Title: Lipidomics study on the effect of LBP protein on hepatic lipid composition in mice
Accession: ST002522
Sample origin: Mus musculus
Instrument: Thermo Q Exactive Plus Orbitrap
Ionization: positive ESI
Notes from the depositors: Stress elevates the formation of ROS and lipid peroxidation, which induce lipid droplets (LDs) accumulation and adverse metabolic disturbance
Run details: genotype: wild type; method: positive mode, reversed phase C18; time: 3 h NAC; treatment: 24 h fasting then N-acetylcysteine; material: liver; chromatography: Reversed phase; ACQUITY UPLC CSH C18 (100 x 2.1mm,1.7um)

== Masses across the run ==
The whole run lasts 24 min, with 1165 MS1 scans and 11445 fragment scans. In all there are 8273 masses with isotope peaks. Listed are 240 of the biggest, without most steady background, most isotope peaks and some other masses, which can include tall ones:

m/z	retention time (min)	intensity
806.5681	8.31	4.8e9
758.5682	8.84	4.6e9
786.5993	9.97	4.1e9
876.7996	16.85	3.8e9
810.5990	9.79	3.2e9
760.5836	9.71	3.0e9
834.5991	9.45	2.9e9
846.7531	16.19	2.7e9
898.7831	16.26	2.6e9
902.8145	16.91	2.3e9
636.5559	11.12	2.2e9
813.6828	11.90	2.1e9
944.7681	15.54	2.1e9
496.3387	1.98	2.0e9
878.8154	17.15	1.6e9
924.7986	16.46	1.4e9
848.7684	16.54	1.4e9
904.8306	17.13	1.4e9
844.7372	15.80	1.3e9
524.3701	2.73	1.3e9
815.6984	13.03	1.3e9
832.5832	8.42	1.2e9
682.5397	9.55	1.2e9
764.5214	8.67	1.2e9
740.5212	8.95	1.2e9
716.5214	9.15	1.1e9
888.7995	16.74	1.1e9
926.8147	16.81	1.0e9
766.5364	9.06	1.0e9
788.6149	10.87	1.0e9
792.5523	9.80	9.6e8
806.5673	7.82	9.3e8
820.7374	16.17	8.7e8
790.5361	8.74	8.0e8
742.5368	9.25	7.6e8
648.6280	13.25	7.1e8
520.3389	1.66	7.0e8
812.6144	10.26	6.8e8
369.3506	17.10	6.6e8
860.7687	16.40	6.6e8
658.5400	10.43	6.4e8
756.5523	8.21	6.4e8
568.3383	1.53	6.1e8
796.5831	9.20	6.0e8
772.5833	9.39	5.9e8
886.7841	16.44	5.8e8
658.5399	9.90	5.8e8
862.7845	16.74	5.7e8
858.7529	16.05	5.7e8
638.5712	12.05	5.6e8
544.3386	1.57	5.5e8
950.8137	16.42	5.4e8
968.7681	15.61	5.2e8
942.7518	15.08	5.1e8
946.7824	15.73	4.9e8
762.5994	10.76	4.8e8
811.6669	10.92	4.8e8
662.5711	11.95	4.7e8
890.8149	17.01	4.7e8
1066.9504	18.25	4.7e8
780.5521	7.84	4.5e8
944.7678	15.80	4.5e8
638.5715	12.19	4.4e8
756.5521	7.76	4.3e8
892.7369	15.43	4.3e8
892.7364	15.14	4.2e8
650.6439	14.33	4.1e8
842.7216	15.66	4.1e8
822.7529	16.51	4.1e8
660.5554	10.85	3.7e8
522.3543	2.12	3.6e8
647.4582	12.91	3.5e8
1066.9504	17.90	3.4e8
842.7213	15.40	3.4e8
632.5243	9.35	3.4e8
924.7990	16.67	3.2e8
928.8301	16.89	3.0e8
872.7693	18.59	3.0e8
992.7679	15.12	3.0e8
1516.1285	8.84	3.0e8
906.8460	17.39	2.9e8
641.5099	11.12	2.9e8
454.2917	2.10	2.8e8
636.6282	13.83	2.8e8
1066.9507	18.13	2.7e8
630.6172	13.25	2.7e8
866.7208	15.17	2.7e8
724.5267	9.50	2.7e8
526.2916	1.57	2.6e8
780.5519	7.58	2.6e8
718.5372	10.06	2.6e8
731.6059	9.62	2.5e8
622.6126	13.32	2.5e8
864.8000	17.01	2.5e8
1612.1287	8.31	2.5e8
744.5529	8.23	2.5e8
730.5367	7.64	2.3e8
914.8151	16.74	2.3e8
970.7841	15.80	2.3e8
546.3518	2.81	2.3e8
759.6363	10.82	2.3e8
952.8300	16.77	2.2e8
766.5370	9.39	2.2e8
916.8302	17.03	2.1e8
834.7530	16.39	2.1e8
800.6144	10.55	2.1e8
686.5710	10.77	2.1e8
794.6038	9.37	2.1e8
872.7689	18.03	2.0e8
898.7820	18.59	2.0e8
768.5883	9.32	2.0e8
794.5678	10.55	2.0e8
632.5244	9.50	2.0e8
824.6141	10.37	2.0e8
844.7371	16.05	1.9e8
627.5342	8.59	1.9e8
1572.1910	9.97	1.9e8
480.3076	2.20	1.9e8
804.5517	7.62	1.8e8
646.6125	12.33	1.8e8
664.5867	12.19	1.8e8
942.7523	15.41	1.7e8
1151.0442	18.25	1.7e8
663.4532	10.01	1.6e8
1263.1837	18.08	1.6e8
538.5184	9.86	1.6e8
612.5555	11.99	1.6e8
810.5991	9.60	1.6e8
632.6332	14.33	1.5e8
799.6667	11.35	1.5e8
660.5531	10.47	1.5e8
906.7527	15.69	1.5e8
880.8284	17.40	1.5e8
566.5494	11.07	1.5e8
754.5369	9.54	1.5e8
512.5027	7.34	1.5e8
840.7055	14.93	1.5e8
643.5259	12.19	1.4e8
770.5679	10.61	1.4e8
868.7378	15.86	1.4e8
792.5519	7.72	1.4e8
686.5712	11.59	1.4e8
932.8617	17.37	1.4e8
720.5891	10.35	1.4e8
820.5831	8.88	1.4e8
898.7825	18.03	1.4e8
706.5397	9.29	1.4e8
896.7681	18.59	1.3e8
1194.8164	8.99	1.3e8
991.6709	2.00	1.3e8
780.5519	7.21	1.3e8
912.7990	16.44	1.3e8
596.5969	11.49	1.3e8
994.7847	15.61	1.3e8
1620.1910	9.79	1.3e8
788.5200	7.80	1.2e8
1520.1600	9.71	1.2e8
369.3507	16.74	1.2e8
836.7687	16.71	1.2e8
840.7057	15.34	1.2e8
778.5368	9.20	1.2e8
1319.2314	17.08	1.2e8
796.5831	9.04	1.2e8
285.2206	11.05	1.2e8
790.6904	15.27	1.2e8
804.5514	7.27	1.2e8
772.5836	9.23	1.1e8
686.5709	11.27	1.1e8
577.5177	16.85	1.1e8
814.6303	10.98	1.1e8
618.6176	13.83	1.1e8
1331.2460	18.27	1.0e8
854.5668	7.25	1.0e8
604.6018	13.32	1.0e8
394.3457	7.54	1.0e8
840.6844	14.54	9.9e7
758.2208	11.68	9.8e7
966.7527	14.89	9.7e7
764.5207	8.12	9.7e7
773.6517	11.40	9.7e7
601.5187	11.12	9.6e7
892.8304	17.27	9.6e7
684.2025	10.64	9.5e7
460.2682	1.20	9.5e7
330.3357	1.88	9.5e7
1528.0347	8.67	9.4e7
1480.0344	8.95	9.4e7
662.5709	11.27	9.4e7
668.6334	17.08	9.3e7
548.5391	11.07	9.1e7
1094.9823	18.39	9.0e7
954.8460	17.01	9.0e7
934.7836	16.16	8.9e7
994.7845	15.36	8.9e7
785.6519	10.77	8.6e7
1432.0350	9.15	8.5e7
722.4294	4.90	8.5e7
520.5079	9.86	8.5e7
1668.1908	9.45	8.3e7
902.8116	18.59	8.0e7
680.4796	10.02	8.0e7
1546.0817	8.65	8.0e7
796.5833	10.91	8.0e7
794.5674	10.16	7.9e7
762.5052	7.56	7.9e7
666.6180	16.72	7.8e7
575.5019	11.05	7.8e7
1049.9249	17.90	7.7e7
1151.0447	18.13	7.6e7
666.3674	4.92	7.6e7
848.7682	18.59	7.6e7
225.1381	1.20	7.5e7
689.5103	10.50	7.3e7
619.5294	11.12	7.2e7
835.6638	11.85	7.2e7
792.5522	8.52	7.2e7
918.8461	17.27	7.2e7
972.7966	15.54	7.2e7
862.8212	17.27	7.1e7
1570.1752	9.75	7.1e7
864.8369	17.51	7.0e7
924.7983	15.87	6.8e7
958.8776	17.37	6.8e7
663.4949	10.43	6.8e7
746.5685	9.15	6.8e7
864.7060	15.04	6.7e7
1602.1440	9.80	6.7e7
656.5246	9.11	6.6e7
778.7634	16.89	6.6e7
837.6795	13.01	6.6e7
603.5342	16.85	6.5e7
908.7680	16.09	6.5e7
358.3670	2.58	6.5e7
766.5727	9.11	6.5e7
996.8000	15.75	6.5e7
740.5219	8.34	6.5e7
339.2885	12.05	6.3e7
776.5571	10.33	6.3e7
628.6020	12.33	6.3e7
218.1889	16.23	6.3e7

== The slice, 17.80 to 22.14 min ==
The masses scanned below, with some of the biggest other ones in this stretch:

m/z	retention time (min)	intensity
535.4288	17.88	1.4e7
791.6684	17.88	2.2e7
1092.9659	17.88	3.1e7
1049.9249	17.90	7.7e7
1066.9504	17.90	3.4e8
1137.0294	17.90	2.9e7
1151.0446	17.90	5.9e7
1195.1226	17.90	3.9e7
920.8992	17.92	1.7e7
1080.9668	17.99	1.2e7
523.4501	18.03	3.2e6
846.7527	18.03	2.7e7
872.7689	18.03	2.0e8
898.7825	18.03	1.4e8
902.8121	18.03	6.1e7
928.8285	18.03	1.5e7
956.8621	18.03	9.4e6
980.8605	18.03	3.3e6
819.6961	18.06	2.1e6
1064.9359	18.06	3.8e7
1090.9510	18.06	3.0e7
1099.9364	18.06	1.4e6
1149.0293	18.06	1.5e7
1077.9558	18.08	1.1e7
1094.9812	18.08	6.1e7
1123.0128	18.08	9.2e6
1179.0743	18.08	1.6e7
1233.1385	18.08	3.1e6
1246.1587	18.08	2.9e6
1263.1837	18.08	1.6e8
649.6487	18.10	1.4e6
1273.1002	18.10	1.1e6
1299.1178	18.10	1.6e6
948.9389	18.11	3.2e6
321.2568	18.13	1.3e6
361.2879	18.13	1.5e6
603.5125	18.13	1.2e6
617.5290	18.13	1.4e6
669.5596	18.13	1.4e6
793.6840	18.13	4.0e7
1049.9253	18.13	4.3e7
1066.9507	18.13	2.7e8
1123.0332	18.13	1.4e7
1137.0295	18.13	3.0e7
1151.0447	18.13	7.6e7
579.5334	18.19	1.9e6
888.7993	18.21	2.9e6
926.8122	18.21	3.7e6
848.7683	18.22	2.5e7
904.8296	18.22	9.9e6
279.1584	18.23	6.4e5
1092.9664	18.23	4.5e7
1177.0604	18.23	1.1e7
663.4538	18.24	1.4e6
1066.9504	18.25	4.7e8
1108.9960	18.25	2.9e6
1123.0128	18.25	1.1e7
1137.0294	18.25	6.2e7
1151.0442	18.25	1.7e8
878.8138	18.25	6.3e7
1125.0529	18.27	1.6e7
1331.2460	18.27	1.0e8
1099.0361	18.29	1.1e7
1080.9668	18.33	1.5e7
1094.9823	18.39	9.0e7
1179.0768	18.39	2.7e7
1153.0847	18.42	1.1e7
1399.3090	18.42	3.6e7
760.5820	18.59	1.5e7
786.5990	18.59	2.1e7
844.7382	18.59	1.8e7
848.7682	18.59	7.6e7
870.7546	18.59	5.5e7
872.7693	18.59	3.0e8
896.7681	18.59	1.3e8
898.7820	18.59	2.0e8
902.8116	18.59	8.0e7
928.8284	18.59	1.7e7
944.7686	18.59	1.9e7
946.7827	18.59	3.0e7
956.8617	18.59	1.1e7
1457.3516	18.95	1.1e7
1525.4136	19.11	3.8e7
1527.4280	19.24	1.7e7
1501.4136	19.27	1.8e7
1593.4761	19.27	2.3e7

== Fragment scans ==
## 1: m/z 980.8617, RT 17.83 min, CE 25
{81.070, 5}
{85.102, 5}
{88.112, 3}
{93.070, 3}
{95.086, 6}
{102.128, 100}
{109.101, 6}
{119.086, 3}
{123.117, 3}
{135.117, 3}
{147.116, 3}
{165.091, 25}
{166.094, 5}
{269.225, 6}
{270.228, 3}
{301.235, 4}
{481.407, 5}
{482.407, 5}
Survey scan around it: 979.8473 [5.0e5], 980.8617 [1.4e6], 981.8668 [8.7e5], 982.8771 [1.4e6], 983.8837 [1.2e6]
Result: Tentative composition C63H114NO6+. Class: Glycerolipids.
Peak formulas, by exact mass:
81.070 C6H9+
85.102 C6H13+
95.086 C7H11+
109.101 C8H13+
165.091 C10H13O2+
481.407 C33H53O2+

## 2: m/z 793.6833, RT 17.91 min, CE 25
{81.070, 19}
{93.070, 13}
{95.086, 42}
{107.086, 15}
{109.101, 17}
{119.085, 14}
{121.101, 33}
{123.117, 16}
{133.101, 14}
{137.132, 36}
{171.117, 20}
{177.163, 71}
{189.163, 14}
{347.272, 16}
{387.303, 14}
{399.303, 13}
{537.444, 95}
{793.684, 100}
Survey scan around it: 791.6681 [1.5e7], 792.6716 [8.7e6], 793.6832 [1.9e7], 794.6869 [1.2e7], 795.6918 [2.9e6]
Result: Fragments with one fitting formula: 171.117 C13H15+, 137.132 C10H17+, 133.101 C10H13+, 123.117 C9H15+, 121.101 C9H13+, 119.085 C9H11+, 109.101 C8H13+, 107.086 C8H11+, 95.086 C7H11+, 93.070 C7H9+, 81.070 C6H9+.

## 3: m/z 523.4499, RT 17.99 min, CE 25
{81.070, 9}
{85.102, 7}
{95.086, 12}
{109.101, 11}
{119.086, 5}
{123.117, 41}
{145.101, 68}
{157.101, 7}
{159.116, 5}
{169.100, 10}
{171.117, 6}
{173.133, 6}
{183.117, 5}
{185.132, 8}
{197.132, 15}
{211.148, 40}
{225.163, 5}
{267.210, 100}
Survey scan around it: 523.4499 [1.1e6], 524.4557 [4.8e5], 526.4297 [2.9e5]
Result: Ion formula C36H59O2+; adduct and structure open.

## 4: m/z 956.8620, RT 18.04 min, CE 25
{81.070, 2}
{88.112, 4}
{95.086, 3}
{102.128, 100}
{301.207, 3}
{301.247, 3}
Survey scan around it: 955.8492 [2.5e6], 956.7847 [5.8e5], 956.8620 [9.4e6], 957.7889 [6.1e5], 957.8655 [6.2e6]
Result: Tentative composition C61H114NO6+.

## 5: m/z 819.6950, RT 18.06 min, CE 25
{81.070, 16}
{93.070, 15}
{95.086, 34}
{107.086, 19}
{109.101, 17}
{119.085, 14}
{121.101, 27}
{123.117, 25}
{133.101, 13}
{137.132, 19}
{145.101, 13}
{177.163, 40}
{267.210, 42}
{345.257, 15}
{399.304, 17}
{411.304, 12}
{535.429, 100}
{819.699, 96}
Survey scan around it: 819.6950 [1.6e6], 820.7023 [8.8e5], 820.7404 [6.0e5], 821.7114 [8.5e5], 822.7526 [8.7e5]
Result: Fragments with one fitting formula: 145.101 C11H13+, 137.132 C10H17+, 133.101 C10H13+, 123.117 C9H15+, 121.101 C9H13+, 119.085 C9H11+, 109.101 C8H13+, 107.086 C8H11+, 95.086 C7H11+, 93.070 C7H9+, 81.070 C6H9+.

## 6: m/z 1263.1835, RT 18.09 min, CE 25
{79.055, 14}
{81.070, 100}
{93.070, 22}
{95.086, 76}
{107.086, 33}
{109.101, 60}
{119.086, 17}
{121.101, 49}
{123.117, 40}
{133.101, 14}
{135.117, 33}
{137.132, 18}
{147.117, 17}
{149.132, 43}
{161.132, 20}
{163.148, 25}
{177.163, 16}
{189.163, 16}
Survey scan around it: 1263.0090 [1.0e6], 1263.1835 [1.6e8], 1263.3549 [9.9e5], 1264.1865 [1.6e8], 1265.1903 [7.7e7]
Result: Fragments with one fitting formula: 163.148 C12H19+, 161.132 C12H17+, 149.132 C11H17+, 147.117 C11H15+, 137.132 C10H17+, 135.117 C10H15+, 133.101 C10H13+, 123.117 C9H15+, 121.101 C9H13+, 119.086 C9H11+, 109.101 C8H13+, 107.086 C8H11+, 95.086 C7H11+, 93.070 C7H9+, 81.070 C6H9+, 79.055 C6H7+.

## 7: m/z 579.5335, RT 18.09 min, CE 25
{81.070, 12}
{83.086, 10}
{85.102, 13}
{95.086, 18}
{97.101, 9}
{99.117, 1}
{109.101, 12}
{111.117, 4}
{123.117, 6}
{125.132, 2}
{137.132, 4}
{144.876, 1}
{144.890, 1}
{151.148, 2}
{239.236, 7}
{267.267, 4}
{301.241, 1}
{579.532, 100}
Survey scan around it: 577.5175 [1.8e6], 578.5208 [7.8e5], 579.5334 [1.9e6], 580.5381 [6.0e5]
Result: Candidate ion formulas, none certain: C37H71O4+, score 0.90. The first would be C37H70O4 as [M+H]+. Assuming C37H71O4+: assigned product ions: 239.236 C16H31O+, 151.148 C11H19+, 137.132 C10H17+, 125.132 C9H17+, 123.117 C9H15+, 111.117 C8H15+, 109.101 C8H13+, 99.117 C7H15+, 97.101 C7H13+, 95.086 C7H11+, 85.102 C6H13+, 83.086 C6H11+, 81.070 C6H9+. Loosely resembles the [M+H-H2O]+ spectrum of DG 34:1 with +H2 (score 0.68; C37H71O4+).

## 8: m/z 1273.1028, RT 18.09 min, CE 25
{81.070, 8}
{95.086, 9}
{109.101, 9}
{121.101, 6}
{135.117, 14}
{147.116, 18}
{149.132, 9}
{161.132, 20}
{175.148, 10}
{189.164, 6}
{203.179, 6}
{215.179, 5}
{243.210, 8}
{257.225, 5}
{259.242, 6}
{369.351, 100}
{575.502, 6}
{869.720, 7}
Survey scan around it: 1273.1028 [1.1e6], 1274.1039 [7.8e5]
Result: Fragments with one fitting formula: 161.132 C12H17+, 149.132 C11H17+, 147.116 C11H15+, 135.117 C10H15+, 121.101 C9H13+, 109.101 C8H13+, 95.086 C7H11+, 81.070 C6H9+.

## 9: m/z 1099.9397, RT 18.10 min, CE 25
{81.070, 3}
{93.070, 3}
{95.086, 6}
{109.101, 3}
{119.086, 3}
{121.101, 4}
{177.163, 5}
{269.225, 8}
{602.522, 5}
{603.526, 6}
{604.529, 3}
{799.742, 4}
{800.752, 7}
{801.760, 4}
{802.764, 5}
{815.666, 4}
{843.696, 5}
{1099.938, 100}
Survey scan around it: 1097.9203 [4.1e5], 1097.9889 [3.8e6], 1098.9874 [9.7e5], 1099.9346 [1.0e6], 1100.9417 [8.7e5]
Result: Fragments with one fitting formula: 121.101 C9H13+, 119.086 C9H11+, 109.101 C8H13+, 95.086 C7H11+, 93.070 C7H9+, 81.070 C6H9+.

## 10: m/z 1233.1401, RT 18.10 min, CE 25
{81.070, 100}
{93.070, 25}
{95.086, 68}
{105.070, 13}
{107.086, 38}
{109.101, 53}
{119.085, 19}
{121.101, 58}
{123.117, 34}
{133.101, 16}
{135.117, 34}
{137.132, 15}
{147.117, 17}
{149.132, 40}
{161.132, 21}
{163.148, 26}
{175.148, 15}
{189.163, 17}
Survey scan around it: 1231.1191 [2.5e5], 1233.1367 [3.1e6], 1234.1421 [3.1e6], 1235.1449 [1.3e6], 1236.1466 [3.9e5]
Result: Fragments with one fitting formula: 163.148 C12H19+, 161.132 C12H17+, 149.132 C11H17+, 147.117 C11H15+, 137.132 C10H17+, 135.117 C10H15+, 133.101 C10H13+, 123.117 C9H15+, 121.101 C9H13+, 119.085 C9H11+, 109.101 C8H13+, 107.086 C8H11+, 105.070 C8H9+, 95.086 C7H11+, 93.070 C7H9+, 81.070 C6H9+.

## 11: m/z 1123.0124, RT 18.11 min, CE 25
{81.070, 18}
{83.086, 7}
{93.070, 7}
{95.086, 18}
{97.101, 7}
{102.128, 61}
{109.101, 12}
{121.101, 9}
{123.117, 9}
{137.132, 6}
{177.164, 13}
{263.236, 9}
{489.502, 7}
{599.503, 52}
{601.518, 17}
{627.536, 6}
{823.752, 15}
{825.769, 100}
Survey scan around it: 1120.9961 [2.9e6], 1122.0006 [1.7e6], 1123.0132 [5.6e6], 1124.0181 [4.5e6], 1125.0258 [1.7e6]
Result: Tentative composition C73H134NO6+. What was isolated is the M+2 isotope of that ion.

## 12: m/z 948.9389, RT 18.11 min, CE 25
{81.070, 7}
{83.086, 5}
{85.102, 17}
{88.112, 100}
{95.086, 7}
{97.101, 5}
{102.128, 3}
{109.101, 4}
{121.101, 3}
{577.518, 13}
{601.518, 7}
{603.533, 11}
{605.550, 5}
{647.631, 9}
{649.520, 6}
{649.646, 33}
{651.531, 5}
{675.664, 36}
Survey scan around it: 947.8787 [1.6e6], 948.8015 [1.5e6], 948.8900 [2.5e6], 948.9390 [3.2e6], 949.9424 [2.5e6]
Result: Fragments with one fitting formula: 95.086 C7H11+, 88.112 C5H14N+, 85.102 C6H13+, 81.070 C6H9+. The spectrum may be mixed.

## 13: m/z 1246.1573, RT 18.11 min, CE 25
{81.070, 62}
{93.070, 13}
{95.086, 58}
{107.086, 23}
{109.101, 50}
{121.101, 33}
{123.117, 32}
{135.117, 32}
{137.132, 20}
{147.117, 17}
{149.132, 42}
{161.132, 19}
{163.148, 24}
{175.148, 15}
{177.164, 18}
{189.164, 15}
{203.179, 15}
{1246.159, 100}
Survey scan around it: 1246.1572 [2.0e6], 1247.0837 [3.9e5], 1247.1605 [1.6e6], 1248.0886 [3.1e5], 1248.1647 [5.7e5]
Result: Likely formula C90H148O ([M+H]+, ion C90H149O+).
Candidates for C90H148O [M+H]+, with the chance of each:
Dolichol-18, CC(C)=CCCC(C)=CCCC(C)=CCCC(C)=CCCC(C)=CCCC(C)=CCCC(C)=CCCC(C)=CCCC(C)=CCCC(C)=CCCC(C)=CCCC(C)=CCCC(C)=CCCC(C)=CCCC(C)=CCCC(C)=CCCC(C)=CCCC(C)CCO 0.47
not listed 0.53
Peak formulas, by exact mass:
81.070 C6H9+
93.070 C7H9+
95.086 C7H11+
107.086 C8H11+
109.101 C8H13+
121.101 C9H13+
123.117 C9H15+
135.117 C10H15+
137.132 C10H17+
147.117 C11H15+
149.132 C11H17+
161.132 C12H17+
163.148 C12H19+
175.148 C13H19+
177.164 C13H21+
189.164 C14H21+
203.179 C15H23+
1246.159 C90H149O+ precursor

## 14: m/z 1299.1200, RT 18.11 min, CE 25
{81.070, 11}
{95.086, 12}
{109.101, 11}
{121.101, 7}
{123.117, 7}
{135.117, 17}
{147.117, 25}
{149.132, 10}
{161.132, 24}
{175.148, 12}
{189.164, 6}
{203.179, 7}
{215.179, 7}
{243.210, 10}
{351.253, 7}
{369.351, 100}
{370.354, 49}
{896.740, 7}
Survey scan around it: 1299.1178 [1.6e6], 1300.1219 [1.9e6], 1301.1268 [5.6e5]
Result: Fragments with one fitting formula: 161.132 C12H17+, 149.132 C11H17+, 147.117 C11H15+, 135.117 C10H15+, 123.117 C9H15+, 121.101 C9H13+, 109.101 C8H13+, 95.086 C7H11+, 81.070 C6H9+.

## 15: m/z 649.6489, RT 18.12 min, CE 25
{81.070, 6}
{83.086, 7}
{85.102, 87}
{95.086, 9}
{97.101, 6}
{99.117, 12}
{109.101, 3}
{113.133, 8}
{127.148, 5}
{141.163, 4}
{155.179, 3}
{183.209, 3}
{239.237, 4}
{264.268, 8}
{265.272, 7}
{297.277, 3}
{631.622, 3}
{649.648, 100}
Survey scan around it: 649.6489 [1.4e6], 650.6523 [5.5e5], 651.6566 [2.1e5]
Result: Candidate ion formulas, none certain: C43H85O3+, score 0.83. The first would be C43H84O3 as [M+H]+. Assuming C43H85O3+: fragment formulas: 239.237 C16H31O+, 141.163 C10H21+, 127.148 C9H19+, 113.133 C8H17+, 99.117 C7H15+, 97.101 C7H13+, 95.086 C7H11+, 85.102 C6H13+, 83.086 C6H11+, 81.070 C6H9+.

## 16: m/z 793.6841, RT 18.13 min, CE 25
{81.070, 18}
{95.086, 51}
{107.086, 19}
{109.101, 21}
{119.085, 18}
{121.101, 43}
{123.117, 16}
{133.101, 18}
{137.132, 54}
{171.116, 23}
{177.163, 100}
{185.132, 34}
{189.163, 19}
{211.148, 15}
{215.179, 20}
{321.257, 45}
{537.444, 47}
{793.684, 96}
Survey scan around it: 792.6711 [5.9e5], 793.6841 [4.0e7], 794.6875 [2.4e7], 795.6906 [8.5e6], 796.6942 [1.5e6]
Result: Fragments with one fitting formula: 171.116 C13H15+, 137.132 C10H17+, 133.101 C10H13+, 123.117 C9H15+, 121.101 C9H13+, 119.085 C9H11+, 109.101 C8H13+, 107.086 C8H11+, 95.086 C7H11+, 81.070 C6H9+.

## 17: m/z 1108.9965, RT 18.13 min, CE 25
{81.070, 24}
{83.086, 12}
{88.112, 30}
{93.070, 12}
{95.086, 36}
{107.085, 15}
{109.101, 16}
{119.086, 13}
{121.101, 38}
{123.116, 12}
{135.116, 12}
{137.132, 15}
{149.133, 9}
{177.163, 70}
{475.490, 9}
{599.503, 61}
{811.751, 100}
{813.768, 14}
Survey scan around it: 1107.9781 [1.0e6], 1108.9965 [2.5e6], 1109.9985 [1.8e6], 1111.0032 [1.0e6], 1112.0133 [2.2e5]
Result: Fragments with one fitting formula: 149.133 C11H17+, 137.132 C10H17+, 135.116 C10H15+, 121.101 C9H13+, 119.086 C9H11+, 109.101 C8H13+, 107.085 C8H11+, 95.086 C7H11+, 93.070 C7H9+, 88.112 C5H14N+, 83.086 C6H11+, 81.070 C6H9+.

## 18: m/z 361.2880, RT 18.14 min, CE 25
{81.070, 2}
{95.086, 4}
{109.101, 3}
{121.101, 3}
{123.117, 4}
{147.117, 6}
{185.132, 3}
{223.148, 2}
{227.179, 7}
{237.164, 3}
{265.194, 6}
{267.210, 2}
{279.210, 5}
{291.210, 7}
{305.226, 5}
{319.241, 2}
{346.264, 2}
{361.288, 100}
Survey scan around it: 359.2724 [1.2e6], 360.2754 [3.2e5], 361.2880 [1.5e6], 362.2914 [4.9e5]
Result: Losses from the precursor: C4H8 to 305.226. Candidate ion formulas, none certain: C27H37+, score 0.69. Assuming C27H37+: assigned product ions: 291.210 C22H27+, 267.210 C20H27+, 237.164 C18H21+, 227.179 C17H23+, 223.148 C17H19+, 185.132 C14H17+, 147.117 C11H15+, 123.117 C9H15+, 121.101 C9H13+, 109.101 C8H13+, 95.086 C7H11+, 81.070 C6H9+.

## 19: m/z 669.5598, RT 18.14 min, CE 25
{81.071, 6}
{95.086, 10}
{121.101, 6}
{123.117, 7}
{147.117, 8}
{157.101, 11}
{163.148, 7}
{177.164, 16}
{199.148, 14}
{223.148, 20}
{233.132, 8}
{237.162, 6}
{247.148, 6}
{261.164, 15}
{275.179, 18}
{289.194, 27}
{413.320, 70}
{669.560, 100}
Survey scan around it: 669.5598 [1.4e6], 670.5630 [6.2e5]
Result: Candidate ion formulas, none certain: C47H73O2+, score 0.80. The first would be C47H72O2 as [M+H]+. Assuming C47H73O2+: fragments: 413.320 C31H41+, 289.194 C22H25+, 275.179 C21H23+, 261.164 C20H21+, 247.148 C19H19+, 233.132 C18H17+, 223.148 C17H19+, 199.148 C15H19+, 177.164 C13H21+, 163.148 C12H19+, 157.101 C12H13+, 147.117 C11H15+, 123.117 C9H15+, 121.101 C9H13+, 95.086 C7H11+, 81.071 C6H9+.

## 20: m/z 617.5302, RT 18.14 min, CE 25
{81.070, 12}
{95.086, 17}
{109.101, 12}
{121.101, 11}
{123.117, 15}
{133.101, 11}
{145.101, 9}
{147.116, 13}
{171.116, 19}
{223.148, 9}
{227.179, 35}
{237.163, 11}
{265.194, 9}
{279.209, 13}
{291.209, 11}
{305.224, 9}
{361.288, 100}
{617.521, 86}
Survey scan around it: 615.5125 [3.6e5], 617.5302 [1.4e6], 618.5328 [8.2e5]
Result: Fragments with one fitting formula: 147.116 C11H15+, 145.101 C11H13+, 133.101 C10H13+, 123.117 C9H15+, 121.101 C9H13+, 109.101 C8H13+, 95.086 C7H11+, 81.070 C6H9+.

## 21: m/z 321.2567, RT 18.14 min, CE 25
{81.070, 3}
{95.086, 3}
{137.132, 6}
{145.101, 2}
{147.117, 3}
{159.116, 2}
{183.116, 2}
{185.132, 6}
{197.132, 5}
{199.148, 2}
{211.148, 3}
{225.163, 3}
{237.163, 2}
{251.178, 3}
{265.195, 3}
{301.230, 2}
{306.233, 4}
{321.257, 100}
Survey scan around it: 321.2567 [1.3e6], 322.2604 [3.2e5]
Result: Tentative composition C24H33+. The call may need more than this one scan.
Candidates for C24H36O2 [M+H-2H2O]+, with the chance of each:
CC12CCC(O)CC1=CC(O)C1C2CCC2(C)C(C3=CCCC3)CCC12 0.23
CC#CC(C)(O)C1CCC2C3CC=C4CC(O)CCC4(C)C3CCC21C 0.05
CC12CCC(C3=CCCC3)CC1=CC(O)C1C2CCC2(C)C(O)CCC12 0.05
not listed 0.67
Peak formulas, by exact mass:
81.070 C6H9+
95.086 C7H11+
137.132 C10H17+
145.101 C11H13+
147.117 C11H15+
159.116 C12H15+
185.132 C14H17+
197.132 C15H17+
199.148 C15H19+
211.148 C16H19+
237.163 C18H21+
265.195 C20H25+
306.233 C23H30+•
321.257 C24H33+ precursor

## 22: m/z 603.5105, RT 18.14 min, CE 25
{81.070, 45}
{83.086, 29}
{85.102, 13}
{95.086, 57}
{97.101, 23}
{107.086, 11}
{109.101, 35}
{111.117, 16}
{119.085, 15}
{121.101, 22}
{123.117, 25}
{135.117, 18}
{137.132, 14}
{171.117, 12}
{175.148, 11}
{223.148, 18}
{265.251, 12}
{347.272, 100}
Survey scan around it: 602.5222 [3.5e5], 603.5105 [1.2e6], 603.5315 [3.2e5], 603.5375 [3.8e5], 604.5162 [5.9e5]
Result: Fragments with one fitting formula: 171.117 C13H15+, 137.132 C10H17+, 135.117 C10H15+, 123.117 C9H15+, 121.101 C9H13+, 119.085 C9H11+, 111.117 C8H15+, 109.101 C8H13+, 107.086 C8H11+, 97.101 C7H13+, 95.086 C7H11+, 85.102 C6H13+, 83.086 C6H11+, 81.070 C6H9+. Candidate ion formulas, none certain: C40H68NaO2+, score 0.30.

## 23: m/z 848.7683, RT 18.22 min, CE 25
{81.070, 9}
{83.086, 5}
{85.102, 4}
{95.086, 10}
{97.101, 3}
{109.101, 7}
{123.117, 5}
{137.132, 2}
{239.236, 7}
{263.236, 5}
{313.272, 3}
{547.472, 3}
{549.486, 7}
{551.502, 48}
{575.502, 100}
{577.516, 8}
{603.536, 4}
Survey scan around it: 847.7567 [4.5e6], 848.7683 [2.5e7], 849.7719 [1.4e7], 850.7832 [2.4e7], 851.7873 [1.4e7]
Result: triacylglycerol; TG 50:2; C53H98O6; [M+NH4]+. Sum composition; the individual chains are not resolved.
Peak formulas, by exact mass:
81.070 C6H9+
83.086 C6H11+
85.102 C6H13+
95.086 C7H11+
109.101 C8H13+
123.117 C9H15+
551.502 C35H67O4+
575.502 C37H67O4+
603.536 C39H71O4+

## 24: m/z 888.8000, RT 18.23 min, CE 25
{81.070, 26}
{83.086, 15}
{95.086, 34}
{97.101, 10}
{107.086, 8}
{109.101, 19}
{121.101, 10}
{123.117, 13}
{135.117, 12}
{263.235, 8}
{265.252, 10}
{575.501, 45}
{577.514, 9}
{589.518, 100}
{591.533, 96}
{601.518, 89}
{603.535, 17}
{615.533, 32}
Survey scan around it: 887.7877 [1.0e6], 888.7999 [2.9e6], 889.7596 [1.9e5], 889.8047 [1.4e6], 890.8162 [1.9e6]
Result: triacylglycerol; TG 53:3; C56H102O6; [M+NH4]+. Sum composition; the individual chains are not resolved.
Peak formulas, by exact mass:
81.070 C6H9+
83.086 C6H11+
95.086 C7H11+
97.101 C7H13+
107.086 C8H11+
109.101 C8H13+
121.101 C9H13+
123.117 C9H15+
135.117 C10H15+
589.518 C38H69O4+
591.533 C38H71O4+
601.518 C39H69O4+
603.535 C39H71O4+

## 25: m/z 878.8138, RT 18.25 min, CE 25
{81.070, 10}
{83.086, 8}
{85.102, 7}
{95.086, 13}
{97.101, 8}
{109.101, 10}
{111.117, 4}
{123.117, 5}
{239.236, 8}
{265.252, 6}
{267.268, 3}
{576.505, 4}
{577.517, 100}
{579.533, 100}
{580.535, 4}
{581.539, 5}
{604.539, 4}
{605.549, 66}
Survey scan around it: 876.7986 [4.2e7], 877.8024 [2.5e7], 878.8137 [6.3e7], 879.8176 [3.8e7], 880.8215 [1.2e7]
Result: triacylglycerol; TG 52:1; C55H104O6; [M+NH4]+. Sum composition; the individual chains are not resolved.
Peak formulas, by exact mass:
81.070 C6H9+
83.086 C6H11+
85.102 C6H13+
95.086 C7H11+
97.101 C7H13+
109.101 C8H13+
123.117 C9H15+
265.252 C18H33O+

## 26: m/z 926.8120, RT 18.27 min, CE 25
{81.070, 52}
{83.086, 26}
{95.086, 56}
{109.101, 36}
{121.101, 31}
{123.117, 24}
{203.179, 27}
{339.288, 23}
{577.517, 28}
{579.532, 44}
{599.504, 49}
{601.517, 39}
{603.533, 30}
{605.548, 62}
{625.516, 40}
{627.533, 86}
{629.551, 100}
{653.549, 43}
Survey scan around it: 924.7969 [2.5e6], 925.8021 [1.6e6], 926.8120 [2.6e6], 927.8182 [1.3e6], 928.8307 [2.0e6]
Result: Ion formula C57H109NNaO6+; adduct and structure open. Another ion of the same compound would help confirm this.
Peak formulas, by exact mass:
81.070 C6H9+
83.086 C6H11+
95.086 C7H11+
109.101 C8H13+
121.101 C9H13+
123.117 C9H15+
203.179 C15H23+
339.288 C19H40NaO3+
577.517 C35H70NaO4+
579.532 C35H72NaO4+
599.504 C37H68NaO4+
601.517 C37H70NaO4+
603.533 C37H72NaO4+
605.548 C37H74NaO4+
625.516 C39H70NaO4+
627.533 C39H72NaO4+
653.549 C41H74NaO4+

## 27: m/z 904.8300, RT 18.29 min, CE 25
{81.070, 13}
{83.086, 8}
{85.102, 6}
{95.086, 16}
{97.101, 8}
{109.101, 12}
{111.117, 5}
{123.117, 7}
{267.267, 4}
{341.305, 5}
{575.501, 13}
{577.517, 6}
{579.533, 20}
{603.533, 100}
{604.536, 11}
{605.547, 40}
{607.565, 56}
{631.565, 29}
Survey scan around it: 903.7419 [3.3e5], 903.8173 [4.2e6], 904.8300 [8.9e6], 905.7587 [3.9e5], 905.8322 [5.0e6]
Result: triacylglycerol; TG 54:2; C57H106O6; [M+NH4]+.
Peak formulas, by exact mass:
81.070 C6H9+
83.086 C6H11+
85.102 C6H13+
95.086 C7H11+
97.101 C7H13+
109.101 C8H13+
111.117 C8H15+
123.117 C9H15+
341.305 C21H41O3+
603.533 C39H71O4+
607.565 C39H75O4+
631.565 C41H75O4+

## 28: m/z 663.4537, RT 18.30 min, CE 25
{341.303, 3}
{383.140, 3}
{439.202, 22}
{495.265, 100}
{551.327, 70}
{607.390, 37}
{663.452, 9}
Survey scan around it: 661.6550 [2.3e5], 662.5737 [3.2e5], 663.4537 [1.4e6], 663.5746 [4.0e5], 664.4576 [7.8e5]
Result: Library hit: Tris(2,4-di-tert-butylphenyl)phosphate; C42H63O4P; [M+H]+; CC(C)(C)c1ccc(OP(=O)(Oc2ccc(C(C)(C)C)cc2C(C)(C)C)Oc2ccc(C(C)(C)C)cc2C(C)(C)C)c(C(C)(C)C)c1. Stereochemistry is not determined.
Peak formulas, by exact mass:
383.140 C22H24O4P+
439.202 C26H32O4P+
495.265 C30H40O4P+
551.327 C34H48O4P+
607.390 C38H56O4P+
663.452 C42H64O4P+ precursor

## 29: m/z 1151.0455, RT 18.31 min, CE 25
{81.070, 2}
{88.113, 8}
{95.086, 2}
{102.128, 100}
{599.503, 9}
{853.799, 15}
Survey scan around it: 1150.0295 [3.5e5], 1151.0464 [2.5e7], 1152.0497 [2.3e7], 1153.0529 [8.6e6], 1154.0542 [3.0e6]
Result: Fragments with one fitting formula: 102.128 C6H16N+, 88.113 C5H14N+.

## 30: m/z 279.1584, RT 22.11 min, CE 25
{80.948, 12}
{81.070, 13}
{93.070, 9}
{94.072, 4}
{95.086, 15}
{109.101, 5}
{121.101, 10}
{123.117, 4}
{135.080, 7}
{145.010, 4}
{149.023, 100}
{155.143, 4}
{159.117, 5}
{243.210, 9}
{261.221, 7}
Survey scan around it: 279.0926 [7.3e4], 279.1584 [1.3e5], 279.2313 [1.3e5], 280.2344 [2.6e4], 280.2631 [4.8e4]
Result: Likely formula C16H22O4 ([M+H]+, ion C16H23O4+). The spectrum may be mixed.
Candidates for C16H22O4 [M+H]+, with the chance of each:
Dibutyl phthalate, CCCCOC(=O)c1ccccc1C(=O)OCCCC 0.09
Octyl hydrogen phthalate, CCCCCCCCOC(=O)c1ccccc1C(=O)O 0.04
not listed 0.87
Peak formulas, by exact mass:
81.070 C6H9+
93.070 C7H9+
95.086 C7H11+
109.101 C8H13+
121.101 C9H13+
123.117 C9H15+
149.023 C8H5O3+
155.143 C10H19O+
159.117 C12H15+

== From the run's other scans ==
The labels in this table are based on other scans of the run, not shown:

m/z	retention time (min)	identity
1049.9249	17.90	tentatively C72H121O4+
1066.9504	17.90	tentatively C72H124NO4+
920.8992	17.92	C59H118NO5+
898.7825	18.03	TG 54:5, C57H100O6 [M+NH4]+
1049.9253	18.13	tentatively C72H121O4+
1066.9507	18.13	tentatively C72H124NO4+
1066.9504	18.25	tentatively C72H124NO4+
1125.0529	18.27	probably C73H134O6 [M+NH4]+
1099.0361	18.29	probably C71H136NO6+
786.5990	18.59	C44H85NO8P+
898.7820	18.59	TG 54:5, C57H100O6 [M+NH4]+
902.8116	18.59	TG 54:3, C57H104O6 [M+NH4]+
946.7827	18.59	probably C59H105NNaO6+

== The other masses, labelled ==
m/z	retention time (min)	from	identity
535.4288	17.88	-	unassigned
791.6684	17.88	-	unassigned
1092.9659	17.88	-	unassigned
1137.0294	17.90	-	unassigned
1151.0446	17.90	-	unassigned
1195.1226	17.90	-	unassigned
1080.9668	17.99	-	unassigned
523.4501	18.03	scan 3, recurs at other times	probably C36H59O2+ (perhaps background, or a peak's tail)
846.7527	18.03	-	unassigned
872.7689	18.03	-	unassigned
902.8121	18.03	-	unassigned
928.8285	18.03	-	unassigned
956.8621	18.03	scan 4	tentatively C61H114NO6+
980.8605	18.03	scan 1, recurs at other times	tentatively C63H114NO6+ (perhaps background, or a peak's tail)
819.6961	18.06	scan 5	unassigned
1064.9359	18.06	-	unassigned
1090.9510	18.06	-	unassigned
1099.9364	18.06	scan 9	unassigned
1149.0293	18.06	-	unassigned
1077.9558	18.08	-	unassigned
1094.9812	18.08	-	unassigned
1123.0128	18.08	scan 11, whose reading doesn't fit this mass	unassigned
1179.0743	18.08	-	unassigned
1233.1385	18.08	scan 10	unassigned
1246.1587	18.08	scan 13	probably C90H148O [M+H]+
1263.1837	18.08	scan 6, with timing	probably [M+NH4]+ of the molecule that gives 1246.1587 (C90H148O)
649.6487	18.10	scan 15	unassigned
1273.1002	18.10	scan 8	unassigned
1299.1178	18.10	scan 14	unassigned
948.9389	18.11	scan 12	unassigned
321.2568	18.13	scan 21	tentatively C24H33+
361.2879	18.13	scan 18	unassigned
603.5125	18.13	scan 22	unassigned
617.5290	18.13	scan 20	unassigned
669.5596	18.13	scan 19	unassigned
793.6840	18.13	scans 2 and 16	unassigned
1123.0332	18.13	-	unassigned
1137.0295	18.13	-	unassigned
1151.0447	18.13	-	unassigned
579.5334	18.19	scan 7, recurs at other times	unassigned (perhaps background, or a peak's tail)
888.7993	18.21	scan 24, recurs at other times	TG 53:3, C56H102O6 [M+NH4]+ (perhaps background, or a peak's tail)
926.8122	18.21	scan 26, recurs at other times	probably C57H109NNaO6+ (perhaps background, or a peak's tail)
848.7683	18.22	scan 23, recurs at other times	TG 50:2, C53H98O6 [M+NH4]+ (perhaps background, or a peak's tail)
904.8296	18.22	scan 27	TG 54:2, C57H106O6 [M+NH4]+
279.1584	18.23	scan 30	probably C16H22O4 [M+H]+ (the spectrum may be mixed)
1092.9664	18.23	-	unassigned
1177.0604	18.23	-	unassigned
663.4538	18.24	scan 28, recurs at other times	putatively Tris(2,4-di-tert-butylphenyl)phosphate, C42H63O4P [M+H]+, usually a lab contaminant (perhaps background, or a peak's tail)
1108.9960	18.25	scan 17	unassigned
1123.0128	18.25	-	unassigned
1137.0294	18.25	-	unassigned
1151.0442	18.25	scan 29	unassigned
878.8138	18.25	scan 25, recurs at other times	TG 52:1, C55H104O6 [M+NH4]+ (perhaps background, or a peak's tail)
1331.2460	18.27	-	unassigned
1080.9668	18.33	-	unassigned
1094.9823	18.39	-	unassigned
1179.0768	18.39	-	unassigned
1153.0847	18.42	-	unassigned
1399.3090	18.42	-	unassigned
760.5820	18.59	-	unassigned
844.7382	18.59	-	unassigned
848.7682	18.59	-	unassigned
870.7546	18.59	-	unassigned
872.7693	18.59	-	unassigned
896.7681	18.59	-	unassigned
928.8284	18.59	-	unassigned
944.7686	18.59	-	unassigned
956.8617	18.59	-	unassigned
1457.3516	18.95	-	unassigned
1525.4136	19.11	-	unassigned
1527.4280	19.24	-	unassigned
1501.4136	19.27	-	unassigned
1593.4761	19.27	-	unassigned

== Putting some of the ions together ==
- At 18.08 min, 2 masses probably come from one molecule, C90H148O: 1246.1587 [M+H]+ and 1263.1837 [M+NH4]+.